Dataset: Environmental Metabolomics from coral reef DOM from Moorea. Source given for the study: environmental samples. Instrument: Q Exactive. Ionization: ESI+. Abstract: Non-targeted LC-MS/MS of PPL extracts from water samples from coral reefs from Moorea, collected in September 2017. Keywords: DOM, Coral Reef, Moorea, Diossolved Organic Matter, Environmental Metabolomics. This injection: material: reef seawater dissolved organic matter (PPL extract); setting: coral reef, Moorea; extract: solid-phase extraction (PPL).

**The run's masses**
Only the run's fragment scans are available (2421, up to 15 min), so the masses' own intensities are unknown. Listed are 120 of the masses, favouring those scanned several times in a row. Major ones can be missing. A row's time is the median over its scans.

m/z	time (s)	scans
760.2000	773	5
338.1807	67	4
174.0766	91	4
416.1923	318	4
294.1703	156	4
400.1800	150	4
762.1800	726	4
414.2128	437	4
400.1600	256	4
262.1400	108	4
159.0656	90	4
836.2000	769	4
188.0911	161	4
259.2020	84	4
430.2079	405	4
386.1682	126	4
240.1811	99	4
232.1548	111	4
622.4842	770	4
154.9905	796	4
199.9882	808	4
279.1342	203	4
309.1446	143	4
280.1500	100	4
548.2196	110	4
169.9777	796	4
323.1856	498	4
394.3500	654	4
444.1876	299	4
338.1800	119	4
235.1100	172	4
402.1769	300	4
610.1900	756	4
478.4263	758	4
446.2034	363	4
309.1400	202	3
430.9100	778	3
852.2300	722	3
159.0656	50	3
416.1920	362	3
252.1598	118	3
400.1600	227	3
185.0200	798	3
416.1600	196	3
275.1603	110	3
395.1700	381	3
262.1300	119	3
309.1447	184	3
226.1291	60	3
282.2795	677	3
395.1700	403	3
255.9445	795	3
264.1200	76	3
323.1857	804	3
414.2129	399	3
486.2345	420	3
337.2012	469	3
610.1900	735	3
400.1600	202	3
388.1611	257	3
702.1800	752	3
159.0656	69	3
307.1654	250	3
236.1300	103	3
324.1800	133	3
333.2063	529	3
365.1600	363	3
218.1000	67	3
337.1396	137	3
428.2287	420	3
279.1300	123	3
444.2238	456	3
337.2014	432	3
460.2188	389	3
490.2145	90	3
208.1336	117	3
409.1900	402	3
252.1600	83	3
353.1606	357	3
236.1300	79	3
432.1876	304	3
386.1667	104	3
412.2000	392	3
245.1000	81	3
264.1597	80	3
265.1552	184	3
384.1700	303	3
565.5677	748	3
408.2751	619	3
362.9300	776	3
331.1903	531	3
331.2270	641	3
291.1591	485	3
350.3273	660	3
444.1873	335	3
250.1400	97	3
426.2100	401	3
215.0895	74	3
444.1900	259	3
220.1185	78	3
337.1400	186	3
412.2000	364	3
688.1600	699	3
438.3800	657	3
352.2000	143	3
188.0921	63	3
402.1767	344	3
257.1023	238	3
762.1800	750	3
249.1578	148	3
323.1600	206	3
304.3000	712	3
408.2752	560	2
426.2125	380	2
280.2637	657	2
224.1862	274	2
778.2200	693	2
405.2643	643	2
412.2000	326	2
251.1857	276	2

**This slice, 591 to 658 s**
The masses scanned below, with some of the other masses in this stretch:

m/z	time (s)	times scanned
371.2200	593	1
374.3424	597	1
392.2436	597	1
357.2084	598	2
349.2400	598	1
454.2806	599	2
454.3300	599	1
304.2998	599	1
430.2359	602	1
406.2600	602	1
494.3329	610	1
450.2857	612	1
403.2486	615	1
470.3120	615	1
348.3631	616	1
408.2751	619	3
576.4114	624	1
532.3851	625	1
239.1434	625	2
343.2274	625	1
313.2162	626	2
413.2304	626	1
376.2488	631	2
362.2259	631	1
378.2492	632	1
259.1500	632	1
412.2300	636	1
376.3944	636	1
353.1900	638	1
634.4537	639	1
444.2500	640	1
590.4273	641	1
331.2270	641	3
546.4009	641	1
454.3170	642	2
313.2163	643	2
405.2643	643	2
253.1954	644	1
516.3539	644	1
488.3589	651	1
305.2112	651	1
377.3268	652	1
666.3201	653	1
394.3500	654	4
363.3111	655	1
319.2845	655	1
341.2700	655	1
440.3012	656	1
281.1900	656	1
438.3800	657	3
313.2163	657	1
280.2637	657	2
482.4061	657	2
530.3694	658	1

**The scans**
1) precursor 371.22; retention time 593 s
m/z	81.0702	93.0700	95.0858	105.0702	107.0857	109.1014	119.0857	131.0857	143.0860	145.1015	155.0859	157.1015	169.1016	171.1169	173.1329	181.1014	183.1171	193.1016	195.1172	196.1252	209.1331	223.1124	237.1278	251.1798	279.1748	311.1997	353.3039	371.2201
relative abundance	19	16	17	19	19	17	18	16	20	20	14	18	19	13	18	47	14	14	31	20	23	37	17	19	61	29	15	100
Low-mass fragments fit 169.1016 C13H13+, 145.1015 C11H13+, 143.0860 C11H11+, 105.0702 C8H9+, 81.0702 C6H9+.

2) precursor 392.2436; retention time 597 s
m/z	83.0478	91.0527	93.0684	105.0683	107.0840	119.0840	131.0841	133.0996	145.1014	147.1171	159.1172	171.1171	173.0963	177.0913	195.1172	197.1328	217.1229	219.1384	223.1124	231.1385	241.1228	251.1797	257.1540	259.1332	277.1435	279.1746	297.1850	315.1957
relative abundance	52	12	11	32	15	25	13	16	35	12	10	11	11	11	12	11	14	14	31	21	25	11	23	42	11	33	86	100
Low-mass fragments fit 171.1171 C13H15+, 159.1172 C12H15+, 147.1171 C11H15+, 145.1014 C11H13+.

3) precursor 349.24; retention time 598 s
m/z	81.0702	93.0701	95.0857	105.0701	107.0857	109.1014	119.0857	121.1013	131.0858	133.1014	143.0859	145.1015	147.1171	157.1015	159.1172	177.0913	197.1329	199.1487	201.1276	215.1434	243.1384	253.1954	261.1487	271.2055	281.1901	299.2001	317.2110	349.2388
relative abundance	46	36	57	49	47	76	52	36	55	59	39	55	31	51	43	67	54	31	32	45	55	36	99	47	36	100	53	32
Low-mass fragments fit 145.1015 C11H13+, 133.1014 C10H13+, 131.0858 C10H11+, 109.1014 C8H13+, 95.0857 C7H11+.

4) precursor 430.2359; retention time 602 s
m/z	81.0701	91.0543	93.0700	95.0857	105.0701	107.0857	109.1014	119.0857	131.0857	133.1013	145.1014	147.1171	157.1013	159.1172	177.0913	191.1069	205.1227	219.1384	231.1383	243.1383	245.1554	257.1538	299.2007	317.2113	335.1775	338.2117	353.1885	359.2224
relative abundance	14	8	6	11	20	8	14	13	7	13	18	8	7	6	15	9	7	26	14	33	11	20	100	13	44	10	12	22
Low-mass fragments fit 145.1014 C11H13+, 119.0857 C9H11+, 109.1014 C8H13+, 105.0701 C8H9+, 81.0701 C6H9+.

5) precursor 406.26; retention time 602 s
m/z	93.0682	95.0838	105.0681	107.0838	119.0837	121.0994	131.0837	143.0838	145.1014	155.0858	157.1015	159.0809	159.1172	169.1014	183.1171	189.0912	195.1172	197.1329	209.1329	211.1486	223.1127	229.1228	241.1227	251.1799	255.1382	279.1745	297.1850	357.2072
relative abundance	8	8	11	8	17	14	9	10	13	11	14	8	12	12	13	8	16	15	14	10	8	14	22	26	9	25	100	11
Low-mass fragments fit 169.1014 C13H13+, 159.1172 C12H15+, 157.1015 C12H13+, 155.0858 C12H11+, 145.1014 C11H13+.

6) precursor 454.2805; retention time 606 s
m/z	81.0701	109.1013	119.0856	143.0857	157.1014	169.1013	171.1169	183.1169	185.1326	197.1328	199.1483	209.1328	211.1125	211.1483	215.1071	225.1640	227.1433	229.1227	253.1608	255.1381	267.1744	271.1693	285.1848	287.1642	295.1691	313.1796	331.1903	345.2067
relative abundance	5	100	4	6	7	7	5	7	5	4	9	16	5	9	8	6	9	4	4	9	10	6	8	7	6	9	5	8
Low-mass fragments fit 171.1169 C13H15+, 169.1013 C13H13+, 157.1014 C12H13+, 143.0857 C11H11+, 109.1013 C8H13+.

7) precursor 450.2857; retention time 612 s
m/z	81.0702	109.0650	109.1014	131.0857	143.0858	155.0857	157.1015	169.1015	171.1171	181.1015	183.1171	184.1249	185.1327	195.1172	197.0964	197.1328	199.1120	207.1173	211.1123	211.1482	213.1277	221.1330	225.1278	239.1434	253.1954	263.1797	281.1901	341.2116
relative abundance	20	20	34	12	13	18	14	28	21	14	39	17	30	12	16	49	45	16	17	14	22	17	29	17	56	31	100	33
Low-mass fragments fit 171.1171 C13H15+, 169.1015 C13H13+, 109.1014 C8H13+, 109.0650 C7H9O+, 81.0702 C6H9+.

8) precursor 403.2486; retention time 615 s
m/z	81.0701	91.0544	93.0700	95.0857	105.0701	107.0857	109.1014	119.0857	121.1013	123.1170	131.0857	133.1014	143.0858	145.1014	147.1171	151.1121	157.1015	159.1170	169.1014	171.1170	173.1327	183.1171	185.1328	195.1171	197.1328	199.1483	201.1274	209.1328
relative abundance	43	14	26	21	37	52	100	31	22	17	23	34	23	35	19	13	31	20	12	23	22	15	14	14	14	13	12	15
Fragments: 109.1014 C8H13+, 107.0857 C8H11+, 105.0701 C8H9+, 81.0701 C6H9+. C24H34O5, [M+H]+: Gamabufotalin or an isomer (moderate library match). CC12CCC(O)CC1CCC1C2C(O)CC2(C)C(c3ccc(=O)oc3)CCC12O. Belongs to Lipids and lipid-like molecules / Steroids and steroid derivatives.

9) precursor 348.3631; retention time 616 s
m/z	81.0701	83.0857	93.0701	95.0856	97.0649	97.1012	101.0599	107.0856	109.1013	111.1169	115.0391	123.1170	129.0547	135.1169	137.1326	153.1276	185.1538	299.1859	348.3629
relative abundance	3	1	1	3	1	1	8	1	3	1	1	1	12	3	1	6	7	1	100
Low-mass fragments fit 135.1169 C10H15+, 129.0547 C6H9O3+, 101.0599 C5H9O2+, 95.0856 C7H11+, 81.0701 C6H9+.

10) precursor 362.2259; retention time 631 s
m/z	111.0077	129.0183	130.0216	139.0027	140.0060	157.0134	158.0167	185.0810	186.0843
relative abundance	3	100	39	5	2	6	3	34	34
Likely Tributyl citrate, CCCCOC(=O)CC(O)(CC(=O)OCCCC)C(=O)OCCCC (C18H32O7, [M+H]+). Likely class: Carboxylic acids and derivatives. What was isolated is the M+1 isotope of that ion.

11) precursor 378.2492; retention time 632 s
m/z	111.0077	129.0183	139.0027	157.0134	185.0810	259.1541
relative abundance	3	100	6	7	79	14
Fragments: 259.1541 C13H23O5+, 185.0810 C9H13O4+, 129.0183 C5H5O4+. Tributyl citrate, C18H32O7, [M+NH4]+, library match (level 2). SMILES CCCCOC(=O)CC(O)(CC(=O)OCCCC)C(=O)OCCCC. Class: Carboxylic acids and derivatives.

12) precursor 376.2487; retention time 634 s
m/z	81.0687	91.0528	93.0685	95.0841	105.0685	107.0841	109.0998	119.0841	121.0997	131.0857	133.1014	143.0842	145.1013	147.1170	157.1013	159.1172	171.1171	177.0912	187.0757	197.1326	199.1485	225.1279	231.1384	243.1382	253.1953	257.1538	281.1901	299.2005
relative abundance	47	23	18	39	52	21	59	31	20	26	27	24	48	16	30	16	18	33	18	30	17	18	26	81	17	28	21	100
Low-mass fragments fit 171.1171 C13H15+, 157.1013 C12H13+, 145.1013 C11H13+, 133.1014 C10H13+, 131.0857 C10H11+.

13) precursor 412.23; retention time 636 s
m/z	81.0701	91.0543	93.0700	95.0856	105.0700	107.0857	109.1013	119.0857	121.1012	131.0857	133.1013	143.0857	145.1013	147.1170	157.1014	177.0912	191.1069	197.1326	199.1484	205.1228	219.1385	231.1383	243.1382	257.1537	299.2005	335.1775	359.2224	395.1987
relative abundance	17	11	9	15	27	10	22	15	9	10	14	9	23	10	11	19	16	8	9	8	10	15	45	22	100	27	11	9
Low-mass fragments fit 145.1013 C11H13+, 119.0857 C9H11+, 109.1013 C8H13+, 105.0700 C8H9+, 81.0701 C6H9+.

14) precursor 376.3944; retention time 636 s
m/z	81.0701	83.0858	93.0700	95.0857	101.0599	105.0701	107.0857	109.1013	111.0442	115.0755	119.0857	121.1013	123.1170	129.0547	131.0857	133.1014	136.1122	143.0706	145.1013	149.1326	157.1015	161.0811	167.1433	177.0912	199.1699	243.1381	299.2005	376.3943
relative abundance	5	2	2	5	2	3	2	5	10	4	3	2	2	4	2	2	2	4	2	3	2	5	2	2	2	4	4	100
Low-mass fragments fit 161.0811 C7H13O4+, 111.0442 C6H7O2+, 109.1013 C8H13+, 95.0857 C7H11+, 81.0701 C6H9+.

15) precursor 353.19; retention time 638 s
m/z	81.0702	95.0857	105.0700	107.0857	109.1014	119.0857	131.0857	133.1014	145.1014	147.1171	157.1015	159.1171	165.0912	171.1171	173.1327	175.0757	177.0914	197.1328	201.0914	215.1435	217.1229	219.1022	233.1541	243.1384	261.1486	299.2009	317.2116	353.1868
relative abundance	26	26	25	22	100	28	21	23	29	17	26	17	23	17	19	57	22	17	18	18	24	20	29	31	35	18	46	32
Low-mass fragments fit 157.1015 C12H13+, 145.1014 C11H13+, 119.0857 C9H11+, 109.1014 C8H13+, 81.0702 C6H9+.

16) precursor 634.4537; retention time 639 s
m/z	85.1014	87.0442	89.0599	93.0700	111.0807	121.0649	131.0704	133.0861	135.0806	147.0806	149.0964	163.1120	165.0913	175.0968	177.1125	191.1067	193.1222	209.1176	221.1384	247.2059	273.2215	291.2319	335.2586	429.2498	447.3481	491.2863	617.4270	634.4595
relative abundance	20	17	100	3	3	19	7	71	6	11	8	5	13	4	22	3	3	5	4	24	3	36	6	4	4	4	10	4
Fragments: 291.2319 C19H31O2+, 247.2059 C17H27O+, 177.1125 C8H17O4+, 133.0861 C6H13O3+, 89.0599 C4H9O2+, 85.1014 C6H13+. Nonoxynol-9, C33H60O10, [M+NH4]+, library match (level 2). SMILES CCCCCCCCCc1ccc(OCCOCCOCCOCCOCCOCCOCCOCCOCCO)cc1. (Benzenoids > Phenol ethers)

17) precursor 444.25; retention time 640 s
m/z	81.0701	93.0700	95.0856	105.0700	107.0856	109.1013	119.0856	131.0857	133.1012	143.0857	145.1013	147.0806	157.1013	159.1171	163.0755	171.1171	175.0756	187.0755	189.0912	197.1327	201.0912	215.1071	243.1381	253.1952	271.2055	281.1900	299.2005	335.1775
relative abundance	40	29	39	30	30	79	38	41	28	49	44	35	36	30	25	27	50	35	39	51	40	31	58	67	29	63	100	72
Low-mass fragments fit 145.1013 C11H13+, 143.0857 C11H11+, 131.0857 C10H11+, 109.1013 C8H13+, 81.0701 C6H9+.

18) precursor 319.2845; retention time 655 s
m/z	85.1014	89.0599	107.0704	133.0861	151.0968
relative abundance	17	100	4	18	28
Tentative: Triethylene Glycol Monododecyl Ether (C18H38O4, [M+H]+), CCCCCCCCCCCCOCCOCCOCCO, or a close isomer. Chain, branch and double-bond positions are not determined.

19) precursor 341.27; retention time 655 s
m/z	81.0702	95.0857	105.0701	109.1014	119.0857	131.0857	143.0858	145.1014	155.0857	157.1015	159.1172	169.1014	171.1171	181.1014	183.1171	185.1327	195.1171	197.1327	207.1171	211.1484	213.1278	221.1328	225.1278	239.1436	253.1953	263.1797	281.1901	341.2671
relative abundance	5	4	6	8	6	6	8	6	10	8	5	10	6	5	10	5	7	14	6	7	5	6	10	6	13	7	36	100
Low-mass fragments fit 131.0857 C10H11+, 119.0857 C9H11+, 109.1014 C8H13+, 105.0701 C8H9+, 81.0702 C6H9+.

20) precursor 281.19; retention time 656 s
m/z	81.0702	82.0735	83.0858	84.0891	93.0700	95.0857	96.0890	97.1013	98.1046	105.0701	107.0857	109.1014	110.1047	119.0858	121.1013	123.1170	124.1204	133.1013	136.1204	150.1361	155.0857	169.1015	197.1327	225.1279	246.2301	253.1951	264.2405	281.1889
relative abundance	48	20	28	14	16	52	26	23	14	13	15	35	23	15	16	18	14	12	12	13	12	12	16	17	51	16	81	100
Low-mass fragments fit 109.1014 C8H13+, 97.1013 C7H13+, 95.0857 C7H11+, 83.0858 C6H11+, 81.0702 C6H9+.

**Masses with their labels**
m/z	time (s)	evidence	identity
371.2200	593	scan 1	not assigned
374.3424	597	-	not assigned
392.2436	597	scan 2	not assigned
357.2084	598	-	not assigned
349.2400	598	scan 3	not assigned
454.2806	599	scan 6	not assigned
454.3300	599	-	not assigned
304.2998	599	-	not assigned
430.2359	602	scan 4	not assigned
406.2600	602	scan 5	not assigned
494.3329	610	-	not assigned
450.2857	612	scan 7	not assigned
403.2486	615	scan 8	tentatively Gamabufotalin or an isomer, C24H34O5 [M+H]+
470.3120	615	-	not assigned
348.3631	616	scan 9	not assigned
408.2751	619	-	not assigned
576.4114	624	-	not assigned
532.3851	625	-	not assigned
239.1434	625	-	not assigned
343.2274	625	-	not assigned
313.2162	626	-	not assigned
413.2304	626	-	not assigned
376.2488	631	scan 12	not assigned
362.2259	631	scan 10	perhaps an isotope peak of C18H33O7+
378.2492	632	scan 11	putatively Tributyl citrate, C18H32O7 [M+NH4]+, usually a lab contaminant
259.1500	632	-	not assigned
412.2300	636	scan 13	not assigned
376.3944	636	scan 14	not assigned
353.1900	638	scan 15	not assigned
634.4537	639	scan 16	putatively Nonoxynol-9, C33H60O10 [M+NH4]+, usually a lab contaminant
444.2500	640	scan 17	not assigned
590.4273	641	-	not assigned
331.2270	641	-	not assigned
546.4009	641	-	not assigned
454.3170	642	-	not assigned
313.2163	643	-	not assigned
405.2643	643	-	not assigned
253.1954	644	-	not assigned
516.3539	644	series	probably a PEG-type polymer or detergent, one of a series 44.026 Da apart in neutral mass
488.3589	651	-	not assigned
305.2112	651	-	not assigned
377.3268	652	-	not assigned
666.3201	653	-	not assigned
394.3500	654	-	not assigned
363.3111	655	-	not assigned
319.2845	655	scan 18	tentatively Triethylene Glycol Monododecyl Ether or an isomer, C18H38O4 [M+H]+, usually a lab contaminant
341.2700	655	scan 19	not assigned
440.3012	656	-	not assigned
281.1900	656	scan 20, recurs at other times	not assigned (perhaps background, or a peak's tail)
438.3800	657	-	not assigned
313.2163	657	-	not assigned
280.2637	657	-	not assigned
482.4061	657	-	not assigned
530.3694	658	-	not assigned